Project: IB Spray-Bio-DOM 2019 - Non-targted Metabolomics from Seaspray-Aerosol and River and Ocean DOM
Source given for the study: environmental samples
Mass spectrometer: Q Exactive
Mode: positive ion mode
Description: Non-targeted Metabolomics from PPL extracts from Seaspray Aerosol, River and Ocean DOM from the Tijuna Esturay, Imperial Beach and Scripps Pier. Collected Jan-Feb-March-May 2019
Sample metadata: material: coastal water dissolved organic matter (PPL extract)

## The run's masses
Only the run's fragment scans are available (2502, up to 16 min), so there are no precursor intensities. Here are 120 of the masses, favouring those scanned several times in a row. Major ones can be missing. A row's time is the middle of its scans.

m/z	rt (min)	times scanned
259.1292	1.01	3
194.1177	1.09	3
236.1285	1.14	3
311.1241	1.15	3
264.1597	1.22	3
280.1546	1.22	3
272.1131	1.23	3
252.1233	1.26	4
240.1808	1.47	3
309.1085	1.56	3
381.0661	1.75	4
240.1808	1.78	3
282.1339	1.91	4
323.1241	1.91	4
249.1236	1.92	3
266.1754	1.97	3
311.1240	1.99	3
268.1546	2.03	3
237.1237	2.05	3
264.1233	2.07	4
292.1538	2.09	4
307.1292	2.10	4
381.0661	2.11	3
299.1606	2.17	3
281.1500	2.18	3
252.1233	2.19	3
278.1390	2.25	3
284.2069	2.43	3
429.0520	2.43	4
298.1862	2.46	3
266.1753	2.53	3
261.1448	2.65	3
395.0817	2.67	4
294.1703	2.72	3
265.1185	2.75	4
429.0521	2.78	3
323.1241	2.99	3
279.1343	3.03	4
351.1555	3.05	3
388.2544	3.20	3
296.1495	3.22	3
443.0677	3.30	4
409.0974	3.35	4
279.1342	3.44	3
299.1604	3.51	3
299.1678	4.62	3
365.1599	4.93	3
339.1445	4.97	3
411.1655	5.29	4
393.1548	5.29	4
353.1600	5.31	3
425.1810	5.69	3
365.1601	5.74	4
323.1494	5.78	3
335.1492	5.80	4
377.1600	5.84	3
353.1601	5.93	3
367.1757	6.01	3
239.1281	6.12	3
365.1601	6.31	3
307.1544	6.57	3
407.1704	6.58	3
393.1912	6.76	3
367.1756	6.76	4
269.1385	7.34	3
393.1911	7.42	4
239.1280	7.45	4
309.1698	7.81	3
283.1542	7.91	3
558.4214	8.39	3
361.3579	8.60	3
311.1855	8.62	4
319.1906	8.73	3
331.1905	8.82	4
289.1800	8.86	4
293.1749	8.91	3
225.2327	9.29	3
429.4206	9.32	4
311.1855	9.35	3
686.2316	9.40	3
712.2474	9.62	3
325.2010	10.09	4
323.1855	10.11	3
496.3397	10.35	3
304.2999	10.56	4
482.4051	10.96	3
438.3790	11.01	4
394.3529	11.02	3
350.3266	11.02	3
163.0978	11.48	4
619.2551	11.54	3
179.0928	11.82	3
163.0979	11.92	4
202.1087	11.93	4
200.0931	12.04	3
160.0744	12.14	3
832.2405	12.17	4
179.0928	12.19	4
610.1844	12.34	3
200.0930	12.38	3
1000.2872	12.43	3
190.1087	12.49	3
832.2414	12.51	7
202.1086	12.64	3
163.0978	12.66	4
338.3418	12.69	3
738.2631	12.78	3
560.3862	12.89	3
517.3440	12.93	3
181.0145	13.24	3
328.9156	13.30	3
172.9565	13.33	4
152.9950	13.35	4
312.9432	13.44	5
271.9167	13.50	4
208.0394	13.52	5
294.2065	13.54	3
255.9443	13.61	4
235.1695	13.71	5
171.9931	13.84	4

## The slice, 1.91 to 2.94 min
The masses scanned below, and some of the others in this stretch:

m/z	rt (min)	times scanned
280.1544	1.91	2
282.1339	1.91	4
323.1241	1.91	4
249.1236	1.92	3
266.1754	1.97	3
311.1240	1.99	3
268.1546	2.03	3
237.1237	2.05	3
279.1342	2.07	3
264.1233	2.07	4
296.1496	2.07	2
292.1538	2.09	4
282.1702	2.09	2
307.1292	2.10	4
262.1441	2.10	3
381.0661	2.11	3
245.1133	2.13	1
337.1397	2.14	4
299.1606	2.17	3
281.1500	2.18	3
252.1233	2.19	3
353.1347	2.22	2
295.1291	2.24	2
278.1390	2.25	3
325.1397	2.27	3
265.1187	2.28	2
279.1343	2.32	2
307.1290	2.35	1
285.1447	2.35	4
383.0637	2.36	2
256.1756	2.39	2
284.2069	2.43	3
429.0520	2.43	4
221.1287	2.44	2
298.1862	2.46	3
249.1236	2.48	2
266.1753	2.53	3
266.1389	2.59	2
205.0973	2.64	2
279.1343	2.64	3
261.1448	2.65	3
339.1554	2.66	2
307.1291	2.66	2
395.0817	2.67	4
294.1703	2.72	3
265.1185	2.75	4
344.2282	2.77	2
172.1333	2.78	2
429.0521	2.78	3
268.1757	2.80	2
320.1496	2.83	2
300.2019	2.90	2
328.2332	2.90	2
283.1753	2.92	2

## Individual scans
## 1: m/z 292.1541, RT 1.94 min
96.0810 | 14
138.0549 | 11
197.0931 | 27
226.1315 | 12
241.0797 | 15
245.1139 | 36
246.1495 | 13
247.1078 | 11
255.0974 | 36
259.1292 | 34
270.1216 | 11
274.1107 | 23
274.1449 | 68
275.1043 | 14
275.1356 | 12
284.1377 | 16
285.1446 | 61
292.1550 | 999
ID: Best ion formula, uncertain: C16H22NO4+.

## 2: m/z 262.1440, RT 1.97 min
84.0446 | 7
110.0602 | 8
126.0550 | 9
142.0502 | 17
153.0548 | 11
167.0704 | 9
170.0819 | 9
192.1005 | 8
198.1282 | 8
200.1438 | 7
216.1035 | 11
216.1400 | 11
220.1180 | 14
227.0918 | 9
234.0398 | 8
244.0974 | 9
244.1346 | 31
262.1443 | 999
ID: Composition C15H20NO3+; not identified further.
Annotated peaks:
- 84.0446 = C4H6NO+
- 110.0602 = C6H8NO+
- 126.0550 = C6H8NO2+
- 142.0502 = C6H8NO3+
- 153.0548 = C8H9O3+
- 167.0704 = C9H11O3+ (C6H9N lost)
- 170.0819 = C8H12NO3+ (C7H8 lost)
- 198.1282 = C14H16N+ (CH2O2 + H2O lost)
- 200.1438 = C14H18N+ (CH2O3 lost)
- 262.1443 = C15H20NO3+ (precursor)

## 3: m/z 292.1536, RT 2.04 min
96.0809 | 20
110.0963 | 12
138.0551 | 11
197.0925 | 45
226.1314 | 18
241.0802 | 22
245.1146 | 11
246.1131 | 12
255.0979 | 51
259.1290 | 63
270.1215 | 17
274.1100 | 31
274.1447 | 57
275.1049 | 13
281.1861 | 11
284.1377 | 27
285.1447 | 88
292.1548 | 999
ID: Best ion formula, uncertain: C16H22NO4+.

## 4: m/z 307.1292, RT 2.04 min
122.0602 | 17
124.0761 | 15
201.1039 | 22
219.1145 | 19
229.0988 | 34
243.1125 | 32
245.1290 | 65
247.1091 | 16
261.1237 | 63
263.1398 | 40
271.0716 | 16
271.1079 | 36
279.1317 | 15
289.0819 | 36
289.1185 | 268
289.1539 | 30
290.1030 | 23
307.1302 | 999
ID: Composition C15H19N2O5+; not identified further.
Annotated peaks:
- 122.0602 = C7H8NO+
- 124.0761 = C7H10NO+
- 243.1125 = C14H15N2O2+ (CH2O2 + H2O lost)
- 245.1290 = C14H17N2O2+ (CH2O3 lost)
- 261.1237 = C14H17N2O3+ (CH2O2 lost)
- 263.1398 = C14H19N2O3+ (CO2 lost)
- 271.1079 = C15H15N2O3+ (2 H2O lost)
- 289.1185 = C15H17N2O4+ (H2O lost)
- 290.1030 = C15H16NO5+ (NH3 lost)
- 307.1302 = C15H19N2O5+ (precursor)

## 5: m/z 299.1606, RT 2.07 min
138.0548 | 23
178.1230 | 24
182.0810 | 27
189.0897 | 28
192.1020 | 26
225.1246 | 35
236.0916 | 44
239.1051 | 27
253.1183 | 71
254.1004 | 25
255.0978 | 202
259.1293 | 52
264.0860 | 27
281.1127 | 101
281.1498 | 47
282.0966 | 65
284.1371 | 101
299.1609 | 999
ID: Composition C14H23N2O5+; not identified further.
Annotated peaks:
- 138.0548 = C7H8NO2+
- 178.1230 = C11H16NO+
- 182.0810 = C9H12NO3+
- 192.1020 = C11H14NO2+
- 236.0916 = C12H14NO4+
- 253.1183 = C12H17N2O4+ (C2H6O lost)
- 255.0978 = C11H15N2O5+ (C3H8 lost)
- 259.1293 = C11H19N2O5+ (C3H4 lost)
- 281.1498 = C14H21N2O4+ (H2O lost)
- 284.1371 = C13H20N2O5+•
- 299.1609 = C14H23N2O5+ (precursor)

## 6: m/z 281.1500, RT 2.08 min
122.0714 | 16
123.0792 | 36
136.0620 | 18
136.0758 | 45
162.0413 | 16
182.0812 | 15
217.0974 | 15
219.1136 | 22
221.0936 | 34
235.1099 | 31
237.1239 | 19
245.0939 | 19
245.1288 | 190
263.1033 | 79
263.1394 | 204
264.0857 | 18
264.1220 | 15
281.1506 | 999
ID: Composition C14H21N2O4+; not identified further.
Annotated peaks:
- 136.0758 = C8H10NO+
- 182.0812 = C9H12NO3+ (C5H9NO lost)
- 217.0974 = C12H13N2O2+
- 219.1136 = C12H15N2O2+ (C2H6O2 lost)
- 237.1239 = C12H17N2O3+ (C2H4O lost)
- 245.1288 = C14H17N2O2+ (2 H2O lost)
- 263.1394 = C14H19N2O3+ (H2O lost)
- 281.1506 = C14H21N2O4+ (precursor)

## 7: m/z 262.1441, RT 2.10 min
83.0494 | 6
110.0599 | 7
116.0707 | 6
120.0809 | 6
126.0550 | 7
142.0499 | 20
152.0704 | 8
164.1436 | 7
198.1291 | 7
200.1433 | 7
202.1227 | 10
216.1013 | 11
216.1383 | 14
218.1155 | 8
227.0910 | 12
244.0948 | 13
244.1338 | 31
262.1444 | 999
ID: Composition C15H20NO3+; not identified further.
Annotated peaks:
- 83.0494 = C5H7O+
- 110.0599 = C6H8NO+
- 116.0707 = C5H10NO2+
- 120.0809 = C8H10N+
- 126.0550 = C6H8NO2+
- 142.0499 = C6H8NO3+
- 152.0704 = C8H10NO2+
- 164.1436 = C11H18N+ (C4H2O3 lost)
- 200.1433 = C14H18N+ (CH2O3 lost)
- 202.1227 = C13H16NO+ (C2H4O2 lost)
- 216.1013 = C13H14NO2+ (C2H6O lost)
- 216.1383 = C14H18NO+ (CH2O2 lost)
- 244.1338 = C15H18NO2+ (H2O lost)
- 262.1444 = C15H20NO3+ (precursor)

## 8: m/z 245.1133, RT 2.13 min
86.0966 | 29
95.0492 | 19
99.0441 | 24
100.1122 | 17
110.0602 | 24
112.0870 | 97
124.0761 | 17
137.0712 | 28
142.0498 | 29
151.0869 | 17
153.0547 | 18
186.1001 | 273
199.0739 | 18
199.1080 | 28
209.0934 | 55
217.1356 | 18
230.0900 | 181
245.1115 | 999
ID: Precursor loses 2 H2O to 209.0934, CH2O2 to 199.1080. By mass alone: 153.0547 C8H9O3+, 151.0869 C8H11N2O+, 142.0498 C6H8NO3+, 137.0712 C7H9N2O+, 124.0761 C7H10NO+, 112.0870 C5H10N3+, 110.0602 C6H8NO+, 100.1122 C6H14N+, 99.0441 C5H7O2+, 95.0492 C6H7O+, 86.0966 C5H12N+. Formula: undetermined. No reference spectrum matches.

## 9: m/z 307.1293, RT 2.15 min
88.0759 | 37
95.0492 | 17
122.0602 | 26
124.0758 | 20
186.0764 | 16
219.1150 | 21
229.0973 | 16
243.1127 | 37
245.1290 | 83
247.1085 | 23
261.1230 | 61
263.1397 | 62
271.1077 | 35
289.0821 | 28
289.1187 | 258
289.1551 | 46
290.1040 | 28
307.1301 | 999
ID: Composition C15H19N2O5+; not identified further.
Annotated peaks:
- 88.0759 = C4H10NO+
- 95.0492 = C6H7O+
- 122.0602 = C7H8NO+
- 124.0758 = C7H10NO+
- 186.0764 = C8H12NO4+
- 229.0973 = C13H13N2O2+ (C2H6O3 lost)
- 243.1127 = C14H15N2O2+ (CH2O2 + H2O lost)
- 245.1290 = C14H17N2O2+ (CH2O3 lost)
- 247.1085 = C13H15N2O3+ (C2H4O2 lost)
- 261.1230 = C14H17N2O3+ (CH2O2 lost)
- 263.1397 = C14H19N2O3+ (CO2 lost)
- 271.1077 = C15H15N2O3+ (2 H2O lost)
- 289.1187 = C15H17N2O4+ (H2O lost)
- 307.1301 = C15H19N2O5+ (precursor)

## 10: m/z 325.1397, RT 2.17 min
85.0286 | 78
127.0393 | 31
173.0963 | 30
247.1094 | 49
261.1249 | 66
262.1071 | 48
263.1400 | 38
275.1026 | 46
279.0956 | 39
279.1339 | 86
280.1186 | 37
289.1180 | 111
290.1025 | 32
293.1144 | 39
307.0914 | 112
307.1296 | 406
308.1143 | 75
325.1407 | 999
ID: C15H21N2O6+; most likely C15H20N2O6 as [M+H]+. No structure assigned.
Annotated peaks:
- 85.0286 = C4H5O2+
- 127.0393 = C6H7O3+
- 173.0963 = C12H13O+
- 262.1071 = C14H16NO4+ (CH5NO2 lost)
- 263.1400 = C14H19N2O3+ (CH2O3 lost)
- 275.1026 = C14H15N2O4+
- 279.1339 = C14H19N2O4+ (CH2O2 lost)
- 280.1186 = C14H18NO5+ (CH3NO lost)
- 289.1180 = C15H17N2O4+ (2 H2O lost)
- 290.1025 = C15H16NO5+ (H2O + NH3 lost)
- 293.1144 = C14H17N2O5+ (CH4O lost)
- 307.1296 = C15H19N2O5+ (H2O lost)
- 325.1407 = C15H21N2O6+ (precursor)

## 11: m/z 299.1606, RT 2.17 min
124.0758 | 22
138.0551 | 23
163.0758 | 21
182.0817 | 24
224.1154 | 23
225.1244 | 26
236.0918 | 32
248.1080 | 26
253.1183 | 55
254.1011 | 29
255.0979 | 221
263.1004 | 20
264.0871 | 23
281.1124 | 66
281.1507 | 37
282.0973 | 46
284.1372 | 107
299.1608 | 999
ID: C14H23N2O5+; most likely C14H22N2O5 as [M+H]+. No structure assigned.
Annotated peaks:
- 124.0758 = C7H10NO+
- 138.0551 = C7H8NO2+
- 163.0758 = C10H11O2+
- 182.0817 = C9H12NO3+
- 224.1154 = C11H16N2O3+•
- 225.1244 = C11H17N2O3+ (C3H6O2 lost)
- 236.0918 = C12H14NO4+
- 253.1183 = C12H17N2O4+ (C2H6O lost)
- 255.0979 = C11H15N2O5+ (C3H8 lost)
- 281.1507 = C14H21N2O4+ (H2O lost)
- 284.1372 = C13H20N2O5+•
- 299.1608 = C14H23N2O5+ (precursor)

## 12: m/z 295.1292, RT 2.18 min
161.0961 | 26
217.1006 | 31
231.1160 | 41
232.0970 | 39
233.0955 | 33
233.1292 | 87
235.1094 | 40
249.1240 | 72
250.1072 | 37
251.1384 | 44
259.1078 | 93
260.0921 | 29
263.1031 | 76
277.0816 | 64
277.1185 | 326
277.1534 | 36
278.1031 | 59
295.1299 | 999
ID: Composition C14H19N2O5+; not identified further.
Annotated peaks:
- 161.0961 = C11H13O+
- 232.0970 = C13H14NO3+ (CH5NO2 lost)
- 233.1292 = C13H17N2O2+ (CH2O3 lost)
- 249.1240 = C13H17N2O3+ (CH2O2 lost)
- 250.1072 = C13H16NO4+ (CH3NO lost)
- 251.1384 = C13H19N2O3+ (CO2 lost)
- 259.1078 = C14H15N2O3+ (2 H2O lost)
- 260.0921 = C14H14NO4+ (H2O + NH3 lost)
- 263.1031 = C13H15N2O4+ (CH4O lost)
- 277.1185 = C14H17N2O4+ (H2O lost)
- 278.1031 = C14H16NO5+ (NH3 lost)
- 295.1299 = C14H19N2O5+ (precursor)

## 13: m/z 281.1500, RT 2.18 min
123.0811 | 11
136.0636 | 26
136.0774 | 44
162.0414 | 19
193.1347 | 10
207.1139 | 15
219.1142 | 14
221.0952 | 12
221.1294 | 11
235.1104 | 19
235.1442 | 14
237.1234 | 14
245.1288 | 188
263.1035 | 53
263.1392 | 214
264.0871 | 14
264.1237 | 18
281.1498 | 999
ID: Composition C14H21N2O4+; not identified further.
Annotated peaks:
- 123.0811 = C8H11O+
- 136.0636 = C7H8N2O+•
- 207.1139 = C11H15N2O2+ (C3H6O2 lost)
- 221.1294 = C12H17N2O2+ (C2H4O2 lost)
- 235.1442 = C13H19N2O2+ (CH2O2 lost)
- 237.1234 = C12H17N2O3+ (C2H4O lost)
- 245.1288 = C14H17N2O2+ (2 H2O lost)
- 263.1392 = C14H19N2O3+ (H2O lost)
- 264.1237 = C14H18NO4+ (NH3 lost)
- 281.1498 = C14H21N2O4+ (precursor)
Chance of each structure for C14H20N2O4 [M+H]+:
- NCCCC(NC(Cc1ccccc1)C(=O)O)C(=O)O 15%
- 2,5-bis(propylamino)terephthalic acid, CCCNc1cc(C(=O)O)c(NCCC)cc1C(=O)O 9%
- not listed 76%

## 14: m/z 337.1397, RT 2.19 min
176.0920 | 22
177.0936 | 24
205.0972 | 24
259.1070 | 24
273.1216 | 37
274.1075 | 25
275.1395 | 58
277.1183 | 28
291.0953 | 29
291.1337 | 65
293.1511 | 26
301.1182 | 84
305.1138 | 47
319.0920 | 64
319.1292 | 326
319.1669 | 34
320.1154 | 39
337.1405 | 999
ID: C16H21N2O6+; most likely C16H20N2O6 as [M+H]+. No structure assigned.
Annotated peaks:
- 176.0920 = C7H14NO4+
- 205.0972 = C11H13N2O2+
- 259.1070 = C14H15N2O3+ (C2H6O3 lost)
- 273.1216 = C12H19NO6+•
- 274.1075 = C15H16NO4+ (CH5NO2 lost)
- 275.1395 = C15H19N2O3+ (CH2O3 lost)
- 277.1183 = C14H17N2O4+ (C2H4O2 lost)
- 291.1337 = C15H19N2O4+ (CH2O2 lost)
- 301.1182 = C16H17N2O4+ (2 H2O lost)
- 305.1138 = C15H17N2O5+ (CH4O lost)
- 319.1292 = C16H19N2O5+ (H2O lost)
- 337.1405 = C16H21N2O6+ (precursor)

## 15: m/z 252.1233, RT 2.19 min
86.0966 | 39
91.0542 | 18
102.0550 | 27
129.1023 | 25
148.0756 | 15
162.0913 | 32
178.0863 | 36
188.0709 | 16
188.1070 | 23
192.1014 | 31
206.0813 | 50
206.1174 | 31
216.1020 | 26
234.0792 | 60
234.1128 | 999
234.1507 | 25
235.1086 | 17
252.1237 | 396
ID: C13H18NO4+; most likely C13H17NO4 as [M+H]+. No structure assigned.
Annotated peaks:
- 206.0813 = C11H12NO3+ (C2H6O lost)
- 234.1128 = C13H16NO3+ (H2O lost)
- 252.1237 = C13H18NO4+ (precursor)

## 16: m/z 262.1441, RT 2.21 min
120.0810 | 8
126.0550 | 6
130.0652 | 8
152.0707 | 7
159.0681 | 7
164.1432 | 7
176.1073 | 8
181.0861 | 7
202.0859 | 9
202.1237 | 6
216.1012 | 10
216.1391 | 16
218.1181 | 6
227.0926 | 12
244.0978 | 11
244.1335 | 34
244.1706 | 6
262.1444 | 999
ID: Composition C15H20NO3+; not identified further.
Annotated peaks:
- 120.0810 = C8H10N+
- 126.0550 = C6H8NO2+
- 130.0652 = C9H8N+
- 152.0707 = C8H10NO2+
- 159.0681 = C10H9NO+•
- 164.1432 = C11H18N+ (C4H2O3 lost)
- 176.1073 = C11H14NO+ (C4H6O2 lost)
- 181.0861 = C10H13O3+ (C5H7N lost)
- 202.0859 = C12H12NO2+ (C3H8O lost)
- 202.1237 = C13H16NO+ (C2H4O2 lost)
- 216.1012 = C13H14NO2+ (C2H6O lost)
- 216.1391 = C14H18NO+ (CH2O2 lost)
- 218.1181 = C13H16NO2+ (C2H4O lost)
- 244.1335 = C15H18NO2+ (H2O lost)
- 262.1444 = C15H20NO3+ (precursor)

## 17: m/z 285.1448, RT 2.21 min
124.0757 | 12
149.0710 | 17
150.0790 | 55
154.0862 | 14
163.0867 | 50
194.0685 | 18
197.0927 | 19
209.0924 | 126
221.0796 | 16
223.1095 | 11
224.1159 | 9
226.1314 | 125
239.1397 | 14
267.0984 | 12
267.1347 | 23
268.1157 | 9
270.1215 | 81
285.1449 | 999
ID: [M+H]+ of C13H20N2O5; a weak lead is Palythene, CC=CNC1=C(OC)C(=NCC(=O)O)CC(O)(CO)C1 or something close to it. Likely class: Carboxylic acids and derivatives.
Annotated peaks:
- 124.0757 = C7H10NO+
- 149.0710 = C8H9N2O+
- 150.0790 = C8H10N2O+•
- 154.0862 = C8H12NO2+
- 163.0867 = C9H11N2O+
- 194.0685 = C9H10N2O3+•
- 197.0927 = C9H13N2O3+ (C4H8O2 lost)
- 209.0924 = C10H13N2O3+ (C3H8O2 lost)
- 226.1314 = C11H18N2O3+•
- 239.1397 = C12H19N2O3+ (CH2O2 lost)
- 267.1347 = C13H19N2O4+ (H2O lost)
- 270.1215 = C12H18N2O5+•
- 285.1449 = C13H21N2O5+ (precursor)
Chance of each structure for C13H20N2O5 [M+H]+:
- Palythene, CC=CNC1=C(OC)C(=NCC(=O)O)CC(O)(CO)C1 28%
- not listed 72%

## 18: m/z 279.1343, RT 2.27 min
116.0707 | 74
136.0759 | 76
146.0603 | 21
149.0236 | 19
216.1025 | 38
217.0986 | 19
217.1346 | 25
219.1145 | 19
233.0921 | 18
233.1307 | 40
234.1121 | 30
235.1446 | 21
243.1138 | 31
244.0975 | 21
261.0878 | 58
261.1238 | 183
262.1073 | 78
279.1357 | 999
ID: Composition C14H19N2O4+; not identified further.
Annotated peaks:
- 116.0707 = C5H10NO2+
- 136.0759 = C8H10NO+
- 146.0603 = C9H8NO+
- 149.0236 = C8H5O3+
- 216.1025 = C13H14NO2+ (CH5NO2 lost)
- 217.1346 = C13H17N2O+ (CH2O3 lost)
- 233.0921 = C12H13N2O3+ (C2H6O lost)
- 234.1121 = C13H16NO3+ (CH3NO lost)
- 235.1446 = C13H19N2O2+ (CO2 lost)
- 243.1138 = C14H15N2O2+ (2 H2O lost)
- 244.0975 = C14H14NO3+ (H2O + NH3 lost)
- 261.1238 = C14H17N2O3+ (H2O lost)
- 262.1073 = C14H16NO4+ (NH3 lost)
- 279.1357 = C14H19N2O4+ (precursor)

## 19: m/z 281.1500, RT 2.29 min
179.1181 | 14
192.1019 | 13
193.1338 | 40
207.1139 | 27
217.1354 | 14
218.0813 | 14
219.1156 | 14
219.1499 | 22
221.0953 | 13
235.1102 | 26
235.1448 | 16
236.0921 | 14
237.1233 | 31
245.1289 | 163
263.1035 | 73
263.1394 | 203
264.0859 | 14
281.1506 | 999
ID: Composition C14H21N2O4+; not identified further.
Annotated peaks:
- 179.1181 = C10H15N2O+
- 192.1019 = C11H14NO2+ (C3H7NO2 lost)
- 193.1338 = C11H17N2O+ (C3H4O3 lost)
- 207.1139 = C11H15N2O2+ (C3H6O2 lost)
- 218.0813 = C12H12NO3+
- 219.1499 = C13H19N2O+ (CH2O3 lost)
- 235.1448 = C13H19N2O2+ (CH2O2 lost)
- 236.0921 = C12H14NO4+ (C2H7N lost)
- 237.1233 = C12H17N2O3+ (C2H4O lost)
- 245.1289 = C14H17N2O2+ (2 H2O lost)
- 263.1394 = C14H19N2O3+ (H2O lost)
- 281.1506 = C14H21N2O4+ (precursor)

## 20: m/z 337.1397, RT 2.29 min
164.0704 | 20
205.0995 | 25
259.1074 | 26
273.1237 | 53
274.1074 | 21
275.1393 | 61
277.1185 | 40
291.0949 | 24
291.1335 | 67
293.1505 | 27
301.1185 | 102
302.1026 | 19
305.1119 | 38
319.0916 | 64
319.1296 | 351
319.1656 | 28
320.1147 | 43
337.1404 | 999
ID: Best ion formula, uncertain: C16H21N2O6+.
Annotated peaks:
- 164.0704 = C9H10NO2+
- 259.1074 = C14H15N2O3+ (C2H6O3 lost)
- 273.1237 = C15H17N2O3+ (CH2O2 + H2O lost)
- 274.1074 = C15H16NO4+ (CH5NO2 lost)
- 275.1393 = C15H19N2O3+ (CH2O3 lost)
- 277.1185 = C14H17N2O4+ (C2H4O2 lost)
- 291.1335 = C15H19N2O4+ (CH2O2 lost)
- 293.1505 = C15H21N2O4+ (CO2 lost)
- 301.1185 = C16H17N2O4+ (2 H2O lost)
- 302.1026 = C16H16NO5+ (H2O + NH3 lost)
- 319.1296 = C16H19N2O5+ (H2O lost)
- 337.1404 = C16H21N2O6+ (precursor)

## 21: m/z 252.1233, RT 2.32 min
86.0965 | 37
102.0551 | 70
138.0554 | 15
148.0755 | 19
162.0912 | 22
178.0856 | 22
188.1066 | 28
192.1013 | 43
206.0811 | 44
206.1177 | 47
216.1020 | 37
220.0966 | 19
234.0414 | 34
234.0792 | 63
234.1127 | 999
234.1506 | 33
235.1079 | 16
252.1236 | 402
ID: Composition C13H18NO4+; not identified further.
Annotated peaks:
- 102.0551 = C4H8NO2+
- 192.1013 = C11H14NO2+ (C2H4O2 lost)
- 206.0811 = C11H12NO3+ (C2H6O lost)
- 206.1177 = C12H16NO2+ (CH2O2 lost)
- 234.1127 = C13H16NO3+ (H2O lost)
- 252.1236 = C13H18NO4+ (precursor)

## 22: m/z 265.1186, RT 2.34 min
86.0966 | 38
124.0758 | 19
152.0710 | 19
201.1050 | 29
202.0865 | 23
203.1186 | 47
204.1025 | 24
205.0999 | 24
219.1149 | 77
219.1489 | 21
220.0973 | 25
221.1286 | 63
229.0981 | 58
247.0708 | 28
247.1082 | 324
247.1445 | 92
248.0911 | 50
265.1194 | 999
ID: Composition C13H17N2O4+; not identified further.
Annotated peaks:
- 86.0966 = C5H12N+
- 124.0758 = C7H10NO+
- 152.0710 = C8H10NO2+
- 202.0865 = C12H12NO2+ (CH5NO2 lost)
- 203.1186 = C12H15N2O+ (CH2O3 lost)
- 204.1025 = C12H14NO2+ (CH3NO2 lost)
- 220.0973 = C12H14NO3+ (CH3NO lost)
- 221.1286 = C12H17N2O2+ (CO2 lost)
- 229.0981 = C13H13N2O2+ (2 H2O lost)
- 247.1082 = C13H15N2O3+ (H2O lost)
- 248.0911 = C13H14NO4+ (NH3 lost)
- 265.1194 = C13H17N2O4+ (precursor)

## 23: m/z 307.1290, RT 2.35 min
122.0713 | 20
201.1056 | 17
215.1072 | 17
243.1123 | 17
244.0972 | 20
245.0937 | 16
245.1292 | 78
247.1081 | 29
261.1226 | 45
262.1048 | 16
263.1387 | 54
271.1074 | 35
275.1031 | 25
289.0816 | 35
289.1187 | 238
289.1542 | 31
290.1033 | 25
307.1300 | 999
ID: Composition C15H19N2O5+; not identified further.
Annotated peaks:
- 215.1072 = C14H15O2+ (CH4N2O3 lost)
- 243.1123 = C14H15N2O2+ (CH2O2 + H2O lost)
- 244.0972 = C14H14NO3+ (CH5NO2 lost)
- 245.1292 = C14H17N2O2+ (CH2O3 lost)
- 247.1081 = C13H15N2O3+ (C2H4O2 lost)
- 261.1226 = C14H17N2O3+ (CH2O2 lost)
- 263.1387 = C14H19N2O3+ (CO2 lost)
- 271.1074 = C15H15N2O3+ (2 H2O lost)
- 275.1031 = C14H15N2O4+ (CH4O lost)
- 289.1187 = C15H17N2O4+ (H2O lost)
- 290.1033 = C15H16NO5+ (NH3 lost)
- 307.1300 = C15H19N2O5+ (precursor)

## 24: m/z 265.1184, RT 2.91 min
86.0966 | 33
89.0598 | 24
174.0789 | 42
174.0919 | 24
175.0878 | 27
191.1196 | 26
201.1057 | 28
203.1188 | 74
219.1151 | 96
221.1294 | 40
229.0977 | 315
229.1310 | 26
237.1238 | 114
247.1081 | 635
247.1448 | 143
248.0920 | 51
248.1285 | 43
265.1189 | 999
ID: Composition C13H17N2O4+; not identified further.
Annotated peaks:
- 86.0966 = C5H12N+
- 203.1188 = C12H15N2O+ (CH2O3 lost)
- 221.1294 = C12H17N2O2+ (CO2 lost)
- 229.0977 = C13H13N2O2+ (2 H2O lost)
- 237.1238 = C12H17N2O3+ (CO lost)
- 247.1081 = C13H15N2O3+ (H2O lost)
- 248.0920 = C13H14NO4+ (NH3 lost)
- 265.1189 = C13H17N2O4+ (precursor)

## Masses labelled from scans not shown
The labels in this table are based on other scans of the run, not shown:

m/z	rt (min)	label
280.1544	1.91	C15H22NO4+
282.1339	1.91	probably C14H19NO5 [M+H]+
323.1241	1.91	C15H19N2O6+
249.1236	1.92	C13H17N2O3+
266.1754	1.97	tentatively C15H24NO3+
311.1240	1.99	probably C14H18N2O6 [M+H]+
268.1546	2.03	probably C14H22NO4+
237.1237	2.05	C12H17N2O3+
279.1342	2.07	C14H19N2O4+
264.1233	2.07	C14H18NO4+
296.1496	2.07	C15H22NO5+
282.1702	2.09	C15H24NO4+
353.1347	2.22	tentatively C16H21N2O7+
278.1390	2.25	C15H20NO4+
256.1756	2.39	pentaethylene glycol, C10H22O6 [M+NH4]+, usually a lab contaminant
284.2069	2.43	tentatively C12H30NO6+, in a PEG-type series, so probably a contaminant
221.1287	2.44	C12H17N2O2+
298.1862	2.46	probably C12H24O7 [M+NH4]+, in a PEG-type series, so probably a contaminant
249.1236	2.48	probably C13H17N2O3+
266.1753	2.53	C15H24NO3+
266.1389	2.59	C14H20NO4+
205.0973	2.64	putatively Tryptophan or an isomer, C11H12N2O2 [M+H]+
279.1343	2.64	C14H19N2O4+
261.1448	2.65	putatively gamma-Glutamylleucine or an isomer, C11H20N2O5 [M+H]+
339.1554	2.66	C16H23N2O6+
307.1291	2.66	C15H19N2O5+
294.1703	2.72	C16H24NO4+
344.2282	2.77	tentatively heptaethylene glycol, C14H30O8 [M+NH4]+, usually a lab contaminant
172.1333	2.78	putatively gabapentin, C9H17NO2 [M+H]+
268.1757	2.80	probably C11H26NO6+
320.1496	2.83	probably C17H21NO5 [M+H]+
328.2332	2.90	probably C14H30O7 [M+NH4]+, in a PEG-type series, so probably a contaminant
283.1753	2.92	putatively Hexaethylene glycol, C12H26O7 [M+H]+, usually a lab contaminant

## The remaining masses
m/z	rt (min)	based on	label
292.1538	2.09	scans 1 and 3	tentatively C16H22NO4+
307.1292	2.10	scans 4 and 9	C15H19N2O5+
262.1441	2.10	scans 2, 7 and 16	C15H20NO3+
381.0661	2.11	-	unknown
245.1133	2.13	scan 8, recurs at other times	unknown (perhaps background, or a peak's tail)
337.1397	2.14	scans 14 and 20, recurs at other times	probably C16H20N2O6 [M+H]+ (perhaps background, or a peak's tail)
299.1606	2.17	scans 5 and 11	probably C14H22N2O5 [M+H]+
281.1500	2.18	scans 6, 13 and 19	C14H21N2O4+
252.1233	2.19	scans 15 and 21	probably C13H17NO4 [M+H]+
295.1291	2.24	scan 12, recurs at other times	C14H19N2O5+ (perhaps background, or a peak's tail)
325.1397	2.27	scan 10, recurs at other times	probably C15H20N2O6 [M+H]+ (perhaps background, or a peak's tail)
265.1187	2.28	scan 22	C13H17N2O4+
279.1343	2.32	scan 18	C14H19N2O4+
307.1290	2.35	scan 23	C15H19N2O5+
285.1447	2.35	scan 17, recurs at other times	tentatively Palythene or an isomer, C13H20N2O5 [M+H]+ (perhaps background, or a peak's tail)
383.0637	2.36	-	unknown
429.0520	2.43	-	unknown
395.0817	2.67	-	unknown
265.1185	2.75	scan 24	C13H17N2O4+
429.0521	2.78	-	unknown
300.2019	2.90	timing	probably [M+NH4]+ of the molecule that gives 283.1753 (putatively Hexaethylene glycol), usually a lab contaminant

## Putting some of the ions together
- At 2.92 min, 2 masses probably come from one molecule, putatively Hexaethylene glycol (C12H26O7), usually a lab contaminant: 283.1753 [M+H]+ and 300.2019 [M+NH4]+.